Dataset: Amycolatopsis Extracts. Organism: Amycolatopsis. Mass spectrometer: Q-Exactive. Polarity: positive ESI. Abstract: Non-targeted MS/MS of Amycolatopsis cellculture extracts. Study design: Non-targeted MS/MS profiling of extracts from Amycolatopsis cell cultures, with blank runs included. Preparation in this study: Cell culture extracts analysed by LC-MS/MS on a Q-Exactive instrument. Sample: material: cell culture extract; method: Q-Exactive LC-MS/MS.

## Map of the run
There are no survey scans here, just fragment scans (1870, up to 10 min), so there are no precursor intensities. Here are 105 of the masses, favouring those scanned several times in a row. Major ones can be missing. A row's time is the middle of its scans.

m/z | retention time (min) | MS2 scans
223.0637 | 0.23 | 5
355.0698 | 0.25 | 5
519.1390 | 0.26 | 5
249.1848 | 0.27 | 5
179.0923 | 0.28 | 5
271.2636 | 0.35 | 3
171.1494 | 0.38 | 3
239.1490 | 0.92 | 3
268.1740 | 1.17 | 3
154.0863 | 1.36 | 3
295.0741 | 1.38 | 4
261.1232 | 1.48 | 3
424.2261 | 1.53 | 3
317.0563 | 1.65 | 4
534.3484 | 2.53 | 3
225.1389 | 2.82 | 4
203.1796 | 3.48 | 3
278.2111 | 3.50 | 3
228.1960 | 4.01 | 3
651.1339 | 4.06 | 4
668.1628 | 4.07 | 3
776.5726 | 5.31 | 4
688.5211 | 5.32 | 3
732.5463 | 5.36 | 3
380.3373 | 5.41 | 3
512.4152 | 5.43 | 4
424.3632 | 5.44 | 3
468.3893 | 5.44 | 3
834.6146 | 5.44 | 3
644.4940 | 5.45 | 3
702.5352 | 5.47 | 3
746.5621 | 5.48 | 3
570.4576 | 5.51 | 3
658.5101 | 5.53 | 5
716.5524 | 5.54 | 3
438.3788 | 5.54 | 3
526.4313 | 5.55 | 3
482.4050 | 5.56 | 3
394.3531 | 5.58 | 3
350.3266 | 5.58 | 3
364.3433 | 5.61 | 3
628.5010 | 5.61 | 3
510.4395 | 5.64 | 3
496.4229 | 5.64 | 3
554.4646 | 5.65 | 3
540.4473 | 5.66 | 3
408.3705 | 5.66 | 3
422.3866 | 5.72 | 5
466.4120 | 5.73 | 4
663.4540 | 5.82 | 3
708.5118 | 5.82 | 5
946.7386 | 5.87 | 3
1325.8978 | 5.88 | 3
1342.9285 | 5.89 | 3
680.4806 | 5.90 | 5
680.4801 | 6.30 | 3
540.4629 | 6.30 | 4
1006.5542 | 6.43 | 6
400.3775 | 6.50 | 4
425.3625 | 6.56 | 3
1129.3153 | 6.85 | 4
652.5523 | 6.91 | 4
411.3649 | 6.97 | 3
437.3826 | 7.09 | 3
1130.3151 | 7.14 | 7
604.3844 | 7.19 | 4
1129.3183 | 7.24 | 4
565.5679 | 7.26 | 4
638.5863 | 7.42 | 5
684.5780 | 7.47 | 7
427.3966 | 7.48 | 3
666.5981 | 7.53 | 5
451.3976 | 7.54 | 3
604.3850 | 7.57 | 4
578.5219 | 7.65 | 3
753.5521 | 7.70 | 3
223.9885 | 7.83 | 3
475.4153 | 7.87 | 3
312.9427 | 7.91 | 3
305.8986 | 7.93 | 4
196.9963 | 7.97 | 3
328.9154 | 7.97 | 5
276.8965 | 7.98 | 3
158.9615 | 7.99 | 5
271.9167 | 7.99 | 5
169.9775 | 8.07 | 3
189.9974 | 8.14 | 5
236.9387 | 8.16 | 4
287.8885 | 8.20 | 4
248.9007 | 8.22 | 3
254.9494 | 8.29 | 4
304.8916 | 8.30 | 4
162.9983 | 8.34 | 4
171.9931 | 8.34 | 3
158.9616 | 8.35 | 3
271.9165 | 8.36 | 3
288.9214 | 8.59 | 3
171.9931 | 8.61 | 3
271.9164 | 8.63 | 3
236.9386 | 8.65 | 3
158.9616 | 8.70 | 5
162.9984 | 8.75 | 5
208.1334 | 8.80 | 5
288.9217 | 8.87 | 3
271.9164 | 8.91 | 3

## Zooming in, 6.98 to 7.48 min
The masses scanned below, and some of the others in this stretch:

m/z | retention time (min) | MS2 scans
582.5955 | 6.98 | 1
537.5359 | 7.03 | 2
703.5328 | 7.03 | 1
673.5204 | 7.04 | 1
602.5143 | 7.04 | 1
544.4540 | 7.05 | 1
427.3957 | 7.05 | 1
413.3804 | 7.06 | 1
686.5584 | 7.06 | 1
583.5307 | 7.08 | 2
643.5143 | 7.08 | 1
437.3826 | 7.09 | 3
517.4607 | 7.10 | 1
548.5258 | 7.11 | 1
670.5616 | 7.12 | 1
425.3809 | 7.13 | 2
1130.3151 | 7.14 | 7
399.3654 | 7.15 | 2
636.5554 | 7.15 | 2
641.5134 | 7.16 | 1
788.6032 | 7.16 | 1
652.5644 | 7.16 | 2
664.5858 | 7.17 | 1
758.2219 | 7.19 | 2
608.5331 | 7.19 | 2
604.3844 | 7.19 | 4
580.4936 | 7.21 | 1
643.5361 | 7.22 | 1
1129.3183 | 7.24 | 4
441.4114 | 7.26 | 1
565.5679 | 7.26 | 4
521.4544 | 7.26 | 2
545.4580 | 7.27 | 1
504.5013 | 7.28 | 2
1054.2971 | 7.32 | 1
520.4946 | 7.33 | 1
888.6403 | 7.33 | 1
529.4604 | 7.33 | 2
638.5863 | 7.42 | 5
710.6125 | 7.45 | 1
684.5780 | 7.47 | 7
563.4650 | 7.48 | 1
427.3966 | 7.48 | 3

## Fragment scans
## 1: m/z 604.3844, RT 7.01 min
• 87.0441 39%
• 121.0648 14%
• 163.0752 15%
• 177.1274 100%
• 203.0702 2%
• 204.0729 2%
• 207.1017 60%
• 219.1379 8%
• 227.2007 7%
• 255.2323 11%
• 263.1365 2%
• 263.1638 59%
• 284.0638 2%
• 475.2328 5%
Likely Cc1cc(CCC(=O)OCCOCCOCCOC(=O)CCc2cc(C)c(O)c(C(C)(C)C)c2)cc(C(C)(C)C)c1O (C34H50O8, [M+NH4]+). Likely class: Benzene and substituted derivatives.
Candidates for C34H50O8 [M+NH4]+, with the chance of each:
  Cc1cc(CCC(=O)OCCOCCOCCOC(=O)CCc2cc(C)c(O)c(C(C)(C)C)c2)cc(C(C)(C)C)c1O 84%
  not listed 16%
Fragment ions:
  475.2328: C26H35O8+ (loss of C8H19N)
  263.1638: C16H23O3+ from *CCOC(=O)CCc1cc(C)c(O)c(C(C)(C)C)c1
  255.2323: C16H31O2+
  227.2007: C14H27O2+
  219.1379: C14H19O2+ from *C(=O)CCc1cc(C)c(O)c(C(C)(C)C)c1
  207.1017: C12H15O3+
  177.1274: C12H17O+ from *Cc1cc(C)c(O)c(C(C)(C)C)c1
  163.0752: C10H11O2+
  121.0648: C8H9O+
  87.0441: C4H7O2+

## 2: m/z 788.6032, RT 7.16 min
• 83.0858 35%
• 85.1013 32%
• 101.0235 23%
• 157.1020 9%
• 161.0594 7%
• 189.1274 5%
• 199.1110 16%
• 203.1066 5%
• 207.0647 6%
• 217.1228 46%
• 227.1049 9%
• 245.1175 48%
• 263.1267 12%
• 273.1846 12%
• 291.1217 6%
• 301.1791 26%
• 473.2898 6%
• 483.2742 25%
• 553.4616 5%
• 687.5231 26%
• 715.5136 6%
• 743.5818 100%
Losses from the precursor: CH3NO to 743.5818. Small ions: 157.1020 C12H13+, 101.0235 C4H5O3+, 85.1013 C6H13+, 83.0858 C6H11+. No confident formula. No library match.

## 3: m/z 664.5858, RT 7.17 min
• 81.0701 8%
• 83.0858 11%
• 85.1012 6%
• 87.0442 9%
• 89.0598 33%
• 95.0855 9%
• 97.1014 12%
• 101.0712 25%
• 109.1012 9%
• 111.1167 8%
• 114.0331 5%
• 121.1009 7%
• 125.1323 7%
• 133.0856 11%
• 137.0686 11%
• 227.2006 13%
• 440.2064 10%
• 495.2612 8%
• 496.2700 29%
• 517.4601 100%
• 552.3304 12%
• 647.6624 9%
Small ions: 125.1323 C9H17+, 121.1009 C9H13+, 111.1167 C8H15+, 109.1012 C8H13+, 101.0712 C4H9N2O+, 97.1014 C7H13+, 95.0855 C7H11+, 89.0598 C4H9O2+, 87.0442 C4H7O2+, 85.1012 C6H13+, 83.0858 C6H11+, 81.0701 C6H9+. Possible markers: 89.0598 (polyethylene glycol unit). No confident formula. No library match.

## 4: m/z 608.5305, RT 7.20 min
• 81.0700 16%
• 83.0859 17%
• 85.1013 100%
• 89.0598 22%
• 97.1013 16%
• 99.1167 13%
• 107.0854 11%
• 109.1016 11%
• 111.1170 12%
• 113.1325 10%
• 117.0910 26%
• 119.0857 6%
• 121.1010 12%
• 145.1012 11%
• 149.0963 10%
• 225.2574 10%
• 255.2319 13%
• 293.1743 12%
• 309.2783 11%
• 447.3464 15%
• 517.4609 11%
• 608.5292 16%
Small ions: 149.0963 C10H13O+, 145.1012 C11H13+, 121.1010 C9H13+, 119.0857 C9H11+, 113.1325 C8H17+, 111.1170 C8H15+, 109.1016 C8H13+, 107.0854 C8H11+, 99.1167 C7H15+, 97.1013 C7H13+, 89.0598 C4H9O2+, 85.1013 C6H13+, 83.0859 C6H11+, 81.0700 C6H9+. Possible markers: 89.0598 (polyethylene glycol unit). No confident formula. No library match.

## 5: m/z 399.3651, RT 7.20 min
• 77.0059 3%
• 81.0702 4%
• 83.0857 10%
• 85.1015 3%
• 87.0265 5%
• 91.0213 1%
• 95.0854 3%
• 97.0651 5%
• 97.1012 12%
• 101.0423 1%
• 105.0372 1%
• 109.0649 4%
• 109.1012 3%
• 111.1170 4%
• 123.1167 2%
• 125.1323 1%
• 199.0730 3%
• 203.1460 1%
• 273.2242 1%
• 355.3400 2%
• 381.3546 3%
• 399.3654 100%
Best ion formula, uncertain: C25H51OS+.
Fragment ions:
  399.3654: C25H51OS+ precursor
  381.3546: C25H49S+ (loss of H2O)
  355.3400: C23H47S+ (loss of C2H4O)
  273.2242: C16H33OS+ (loss of C9H18)
  203.1460: C11H23OS+ (loss of C14H28)
  125.1323: C9H17+
  123.1167: C9H15+
  111.1170: C8H15+
  109.1012: C8H13+
  105.0372: C4H9OS+
  101.0423: C5H9S+
  97.1012: C7H13+
  97.0651: C6H9O+
  95.0854: C7H11+
  91.0213: C3H7OS+
  87.0265: C4H7S+
  85.1015: C6H13+
  83.0857: C6H11+
  81.0702: C6H9+
  77.0059: C2H5OS+

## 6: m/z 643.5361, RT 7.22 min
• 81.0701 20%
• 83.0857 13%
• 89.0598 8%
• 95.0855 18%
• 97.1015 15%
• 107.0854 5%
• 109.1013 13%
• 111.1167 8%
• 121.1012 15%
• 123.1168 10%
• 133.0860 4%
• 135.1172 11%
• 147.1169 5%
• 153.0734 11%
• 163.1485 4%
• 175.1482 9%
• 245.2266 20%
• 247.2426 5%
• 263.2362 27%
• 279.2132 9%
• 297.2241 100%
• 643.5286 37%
Small ions: 147.1169 C11H15+, 135.1172 C10H15+, 123.1168 C9H15+, 121.1012 C9H13+, 111.1167 C8H15+, 109.1013 C8H13+, 97.1015 C7H13+, 95.0855 C7H11+, 89.0598 C4H9O2+, 83.0857 C6H11+, 81.0701 C6H9+. No confident formula. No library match.

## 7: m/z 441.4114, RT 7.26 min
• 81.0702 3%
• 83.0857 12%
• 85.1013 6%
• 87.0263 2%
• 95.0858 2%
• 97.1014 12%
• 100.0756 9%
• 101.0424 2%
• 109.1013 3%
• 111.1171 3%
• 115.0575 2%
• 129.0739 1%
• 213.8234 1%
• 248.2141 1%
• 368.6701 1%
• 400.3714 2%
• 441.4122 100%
Best ion formula, uncertain: C28H57OS+.
Fragment ions:
  441.4122: C28H57OS+ precursor
  129.0739: C7H13S+
  115.0575: C6H11S+
  111.1171: C8H15+
  109.1013: C8H13+
  101.0424: C5H9S+
  97.1014: C7H13+
  95.0858: C7H11+
  87.0263: C4H7S+
  85.1013: C6H13+
  83.0857: C6H11+
  81.0702: C6H9+

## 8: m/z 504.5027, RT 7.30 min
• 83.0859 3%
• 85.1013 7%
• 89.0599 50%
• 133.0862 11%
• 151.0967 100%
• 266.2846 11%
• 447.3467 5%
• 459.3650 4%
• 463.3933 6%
C30H66NO4+; most likely C30H62O4 as [M+NH4]+. No structure assigned. Likely class: Organooxygen compounds.
Candidates for C30H62O4 [M+NH4]+, with the chance of each:
  2-[2-(2-tetracosoxyethoxy)ethoxy]ethanol, CCCCCCCCCCCCCCCCCCCCCCCCOCCOCCOCCO 45%
  1-[2-[2-(2-dodecoxyethoxy)ethoxy]ethoxy]dodecane, CCCCCCCCCCCCOCCOCCOCCOCCCCCCCCCCCC 17%
  not listed 38%
Fragment ions:
  266.2846: C18H36N+
  151.0967: C6H15O4+
  85.1013: C6H13+

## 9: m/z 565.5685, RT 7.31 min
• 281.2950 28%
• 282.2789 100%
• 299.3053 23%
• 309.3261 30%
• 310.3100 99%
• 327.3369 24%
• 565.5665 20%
Likely N-[2-(hexadecanoylamino)ethyl]octadecanamide, CCCCCCCCCCCCCCCCCC(=O)NCCNC(=O)CCCCCCCCCCCCCCC or a close isomer (C36H72N2O2, [M+H]+). Likely class: Fatty Acyls.
Fragment ions:
  565.5665: C36H73N2O2+ precursor
  327.3369: C20H43N2O+
  310.3100: C20H40NO+
  309.3261: C20H41N2+
  299.3053: C18H39N2O+
  282.2789: C18H36NO+
  281.2950: C18H37N2+

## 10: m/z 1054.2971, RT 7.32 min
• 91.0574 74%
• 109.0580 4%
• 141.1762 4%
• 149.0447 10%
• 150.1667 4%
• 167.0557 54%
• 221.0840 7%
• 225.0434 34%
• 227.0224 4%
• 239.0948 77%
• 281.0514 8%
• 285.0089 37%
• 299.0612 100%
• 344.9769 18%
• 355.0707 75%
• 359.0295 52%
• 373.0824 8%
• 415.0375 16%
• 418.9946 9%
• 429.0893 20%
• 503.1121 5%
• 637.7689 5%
Reads as siloxane background ion.

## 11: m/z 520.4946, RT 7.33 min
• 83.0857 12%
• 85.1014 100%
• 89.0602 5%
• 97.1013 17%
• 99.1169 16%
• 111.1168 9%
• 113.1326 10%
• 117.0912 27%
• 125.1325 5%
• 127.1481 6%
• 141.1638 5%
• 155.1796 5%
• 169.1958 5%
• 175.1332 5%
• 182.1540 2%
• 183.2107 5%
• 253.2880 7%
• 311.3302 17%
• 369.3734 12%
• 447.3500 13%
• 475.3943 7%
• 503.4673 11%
Losses from the precursor: NH3 to 503.4673. Small ions: 169.1958 C12H25+, 141.1638 C10H21+, 127.1481 C9H19+, 125.1325 C9H17+, 117.0912 C6H13O2+, 113.1326 C8H17+, 111.1168 C8H15+, 99.1169 C7H15+, 97.1013 C7H13+, 85.1014 C6H13+, 83.0857 C6H11+. No confident formula. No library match.

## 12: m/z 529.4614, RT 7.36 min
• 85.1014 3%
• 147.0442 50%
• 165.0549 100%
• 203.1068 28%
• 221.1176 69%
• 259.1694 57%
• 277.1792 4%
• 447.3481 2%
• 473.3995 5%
[M+H]+ of C35H60O3; a weak lead is CCCCCCCCCCCCCCCCCCOC(=O)C=Cc1cc(C(C)(C)C)c(O)c(C(C)(C)C)c1 or something close to it. Likely class: Fatty Acyls.
Fragment ions:
  473.3995: C31H53O3+ (loss of C4H8)
  277.1792: C17H25O3+
  259.1694: C17H23O2+
  221.1176: C13H17O3+
  203.1068: C13H15O2+
  165.0549: C9H9O3+
  147.0442: C9H7O2+

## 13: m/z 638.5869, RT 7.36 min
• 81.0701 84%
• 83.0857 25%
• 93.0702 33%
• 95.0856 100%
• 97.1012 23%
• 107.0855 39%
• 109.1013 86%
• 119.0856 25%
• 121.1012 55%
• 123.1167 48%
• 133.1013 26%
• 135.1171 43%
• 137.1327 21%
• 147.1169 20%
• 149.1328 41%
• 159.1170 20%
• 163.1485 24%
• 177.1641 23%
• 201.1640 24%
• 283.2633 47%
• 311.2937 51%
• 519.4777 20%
Best ion formula, uncertain: C43H76NO2+.
Fragment ions:
  519.4777: C37H61N+•
  311.2937: C20H39O2+
  283.2633: C18H35O2+
  201.1640: C15H21+
  177.1641: C13H21+
  163.1485: C12H19+
  159.1170: C12H15+
  149.1328: C11H17+
  147.1169: C11H15+
  137.1327: C10H17+
  135.1171: C10H15+
  133.1013: C10H13+
  123.1167: C9H15+
  121.1012: C9H13+
  119.0856: C9H11+
  109.1013: C8H13+
  107.0855: C8H11+
  97.1012: C7H13+
  95.0856: C7H11+
  93.0702: C7H9+
  83.0857: C6H11+
  81.0701: C6H9+

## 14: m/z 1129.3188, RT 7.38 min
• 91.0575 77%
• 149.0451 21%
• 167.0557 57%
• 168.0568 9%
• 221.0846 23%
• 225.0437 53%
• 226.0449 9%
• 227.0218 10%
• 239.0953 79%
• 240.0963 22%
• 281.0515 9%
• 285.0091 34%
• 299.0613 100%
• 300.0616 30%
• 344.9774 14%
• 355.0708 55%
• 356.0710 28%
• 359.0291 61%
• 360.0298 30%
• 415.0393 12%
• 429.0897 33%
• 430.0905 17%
Reads as siloxane background ion.

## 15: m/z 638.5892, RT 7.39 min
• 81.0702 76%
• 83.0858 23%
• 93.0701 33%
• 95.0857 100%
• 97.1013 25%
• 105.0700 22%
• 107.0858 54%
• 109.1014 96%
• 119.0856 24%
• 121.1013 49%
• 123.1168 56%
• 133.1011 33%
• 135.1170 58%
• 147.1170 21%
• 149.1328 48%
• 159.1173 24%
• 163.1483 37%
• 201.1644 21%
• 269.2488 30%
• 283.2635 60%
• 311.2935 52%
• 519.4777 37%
Best ion formula, uncertain: C43H76NO2+.
Fragment ions:
  519.4777: C37H61N+•
  311.2935: C20H39O2+
  283.2635: C18H35O2+
  269.2488: C17H33O2+
  201.1644: C15H21+
  163.1483: C12H19+
  159.1173: C12H15+
  149.1328: C11H17+
  147.1170: C11H15+
  135.1170: C10H15+
  133.1011: C10H13+
  123.1168: C9H15+
  121.1013: C9H13+
  119.0856: C9H11+
  109.1014: C8H13+
  107.0858: C8H11+
  105.0700: C8H9+
  97.1013: C7H13+
  95.0857: C7H11+
  93.0701: C7H9+
  83.0858: C6H11+
  81.0702: C6H9+

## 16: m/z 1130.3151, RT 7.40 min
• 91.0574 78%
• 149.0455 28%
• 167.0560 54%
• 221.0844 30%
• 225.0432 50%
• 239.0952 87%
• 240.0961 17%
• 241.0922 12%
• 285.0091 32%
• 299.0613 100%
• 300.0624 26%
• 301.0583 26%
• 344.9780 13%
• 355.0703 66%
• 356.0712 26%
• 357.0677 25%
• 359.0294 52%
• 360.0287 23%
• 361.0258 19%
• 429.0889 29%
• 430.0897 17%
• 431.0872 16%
Reads as siloxane background ion.

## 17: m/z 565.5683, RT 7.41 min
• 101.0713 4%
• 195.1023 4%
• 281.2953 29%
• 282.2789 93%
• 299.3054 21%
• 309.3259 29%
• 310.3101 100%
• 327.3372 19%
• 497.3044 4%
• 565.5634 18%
Likely N-[2-(hexadecanoylamino)ethyl]octadecanamide, CCCCCCCCCCCCCCCCCC(=O)NCCNC(=O)CCCCCCCCCCCCCCC or a close isomer (C36H72N2O2, [M+H]+). Likely class: Fatty Acyls.
Fragment ions:
  565.5634: C36H73N2O2+ precursor
  327.3372: C20H43N2O+
  310.3101: C20H40NO+
  309.3259: C20H41N2+
  299.3054: C18H39N2O+
  282.2789: C18H36NO+
  281.2953: C18H37N2+

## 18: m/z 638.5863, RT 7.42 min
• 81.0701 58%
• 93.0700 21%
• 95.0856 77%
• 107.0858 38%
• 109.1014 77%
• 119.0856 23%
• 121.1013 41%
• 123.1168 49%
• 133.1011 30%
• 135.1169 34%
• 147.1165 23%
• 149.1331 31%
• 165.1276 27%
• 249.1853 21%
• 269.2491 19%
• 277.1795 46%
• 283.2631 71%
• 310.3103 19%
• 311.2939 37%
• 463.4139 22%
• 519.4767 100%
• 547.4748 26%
C43H76NO2+; most likely C43H72O2 as [M+NH4]+. No structure assigned.
Fragment ions:
  311.2939: C20H39O2+
  310.3103: C20H40NO+
  283.2631: C18H35O2+
  269.2491: C17H33O2+
  249.1853: C16H25O2+
  165.1276: C11H17O+
  149.1331: C11H17+
  147.1165: C11H15+
  135.1169: C10H15+
  133.1011: C10H13+
  123.1168: C9H15+
  121.1013: C9H13+
  119.0856: C9H11+
  109.1014: C8H13+
  107.0858: C8H11+
  95.0856: C7H11+
  93.0700: C7H9+
  81.0701: C6H9+

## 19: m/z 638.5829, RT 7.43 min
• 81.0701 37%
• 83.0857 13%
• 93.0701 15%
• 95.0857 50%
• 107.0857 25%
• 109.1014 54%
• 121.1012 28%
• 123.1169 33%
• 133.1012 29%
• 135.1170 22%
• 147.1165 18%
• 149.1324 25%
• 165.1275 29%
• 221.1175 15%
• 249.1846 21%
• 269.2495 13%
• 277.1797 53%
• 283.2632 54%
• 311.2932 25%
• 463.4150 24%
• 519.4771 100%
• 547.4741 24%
Small ions: 149.1324 C11H17+, 147.1165 C11H15+, 135.1170 C10H15+, 133.1012 C10H13+, 123.1169 C9H15+, 121.1012 C9H13+, 109.1014 C8H13+, 107.0857 C8H11+, 95.0857 C7H11+, 93.0701 C7H9+, 83.0857 C6H11+, 81.0701 C6H9+. No confident formula. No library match.

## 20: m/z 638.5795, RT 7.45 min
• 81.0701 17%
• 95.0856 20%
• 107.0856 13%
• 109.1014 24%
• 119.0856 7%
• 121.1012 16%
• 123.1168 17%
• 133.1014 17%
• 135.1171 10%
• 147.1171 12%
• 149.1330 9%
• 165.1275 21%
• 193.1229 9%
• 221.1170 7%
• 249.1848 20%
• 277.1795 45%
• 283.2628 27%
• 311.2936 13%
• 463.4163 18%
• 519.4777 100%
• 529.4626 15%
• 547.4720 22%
Small ions: 149.1330 C11H17+, 147.1171 C11H15+, 135.1171 C10H15+, 133.1014 C10H13+, 123.1168 C9H15+, 121.1012 C9H13+, 119.0856 C9H11+, 109.1014 C8H13+, 107.0856 C8H11+, 95.0856 C7H11+, 81.0701 C6H9+. No confident formula. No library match.

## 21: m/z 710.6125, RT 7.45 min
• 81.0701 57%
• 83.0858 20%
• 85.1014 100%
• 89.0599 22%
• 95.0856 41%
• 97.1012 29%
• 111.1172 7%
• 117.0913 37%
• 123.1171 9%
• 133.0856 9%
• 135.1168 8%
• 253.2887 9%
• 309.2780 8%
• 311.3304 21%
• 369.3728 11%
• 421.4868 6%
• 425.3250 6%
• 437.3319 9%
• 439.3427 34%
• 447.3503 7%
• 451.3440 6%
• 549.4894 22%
Small ions: 135.1168 C10H15+, 123.1171 C9H15+, 117.0913 C6H13O2+, 111.1172 C8H15+, 97.1012 C7H13+, 95.0856 C7H11+, 89.0599 C4H9O2+, 85.1014 C6H13+, 83.0858 C6H11+, 81.0701 C6H9+. Possible markers: 89.0599 (polyethylene glycol unit). Formula candidates: C46H80NO4+ 0.11. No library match.

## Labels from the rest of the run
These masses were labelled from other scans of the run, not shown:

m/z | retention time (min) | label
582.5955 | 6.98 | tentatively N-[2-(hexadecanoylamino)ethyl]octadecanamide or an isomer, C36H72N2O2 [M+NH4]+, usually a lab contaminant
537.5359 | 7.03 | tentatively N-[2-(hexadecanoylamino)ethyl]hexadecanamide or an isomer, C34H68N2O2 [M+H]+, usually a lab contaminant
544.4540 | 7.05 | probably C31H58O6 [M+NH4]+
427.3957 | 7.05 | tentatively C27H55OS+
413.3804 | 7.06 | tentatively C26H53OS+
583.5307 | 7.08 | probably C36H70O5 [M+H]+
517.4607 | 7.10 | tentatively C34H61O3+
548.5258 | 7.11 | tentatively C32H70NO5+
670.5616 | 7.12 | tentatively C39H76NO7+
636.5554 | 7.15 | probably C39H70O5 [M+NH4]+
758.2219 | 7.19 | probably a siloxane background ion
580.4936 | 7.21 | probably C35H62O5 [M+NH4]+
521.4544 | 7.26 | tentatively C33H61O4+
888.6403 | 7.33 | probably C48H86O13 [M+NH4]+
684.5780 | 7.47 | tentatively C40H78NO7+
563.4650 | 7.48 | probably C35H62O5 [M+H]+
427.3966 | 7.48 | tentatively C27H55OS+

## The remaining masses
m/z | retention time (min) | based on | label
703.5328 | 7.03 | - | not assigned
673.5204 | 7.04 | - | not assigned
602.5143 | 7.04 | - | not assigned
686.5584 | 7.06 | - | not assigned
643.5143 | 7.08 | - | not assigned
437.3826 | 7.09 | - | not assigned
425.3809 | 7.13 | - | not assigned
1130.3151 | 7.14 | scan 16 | probably a siloxane background ion
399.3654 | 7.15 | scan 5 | tentatively C25H51OS+
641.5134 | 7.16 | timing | probably [M+Na]+ of the molecule that gives 636.5554 (C39H70O5)
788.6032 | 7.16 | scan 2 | not assigned
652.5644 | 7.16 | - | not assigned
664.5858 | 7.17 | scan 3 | not assigned
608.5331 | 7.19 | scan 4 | not assigned
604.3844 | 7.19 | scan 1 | likely Cc1cc(CCC(=O)OCCOCCOCCOC(=O)CCc2cc(C)c(O)c(C(C)(C)C)c2)cc(C(C)(C)C)c1O, C34H50O8 [M+NH4]+, usually a lab contaminant
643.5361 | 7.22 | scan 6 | not assigned
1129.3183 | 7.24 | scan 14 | probably a siloxane background ion
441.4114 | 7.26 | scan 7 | tentatively C28H57OS+
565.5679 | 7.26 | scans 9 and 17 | likely N-[2-(hexadecanoylamino)ethyl]octadecanamide or an isomer, C36H72N2O2 [M+H]+, usually a lab contaminant
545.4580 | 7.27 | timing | probably [M+H-H2O]+ of the molecule that gives 580.4936 (C35H62O5)
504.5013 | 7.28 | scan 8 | probably C30H62O4 [M+NH4]+
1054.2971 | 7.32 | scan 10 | probably a siloxane background ion
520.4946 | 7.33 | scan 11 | not assigned
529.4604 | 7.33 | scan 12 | tentatively CCCCCCCCCCCCCCCCCCOC(=O)C=Cc1cc(C(C)(C)C)c(O)c(C(C)(C)C)c1 or an isomer, C35H60O3 [M+H]+, usually a lab contaminant
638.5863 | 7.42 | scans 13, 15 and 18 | probably C43H72O2 [M+NH4]+
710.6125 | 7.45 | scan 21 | not assigned

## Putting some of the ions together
- At 7.15 min, 2 masses probably come from one molecule, C39H70O5: 636.5554 [M+NH4]+ and 641.5134 [M+Na]+.
- At 7.21 min, 2 masses probably come from one molecule, C35H62O5: 580.4936 [M+NH4]+ and 545.4580 [M+H-H2O]+.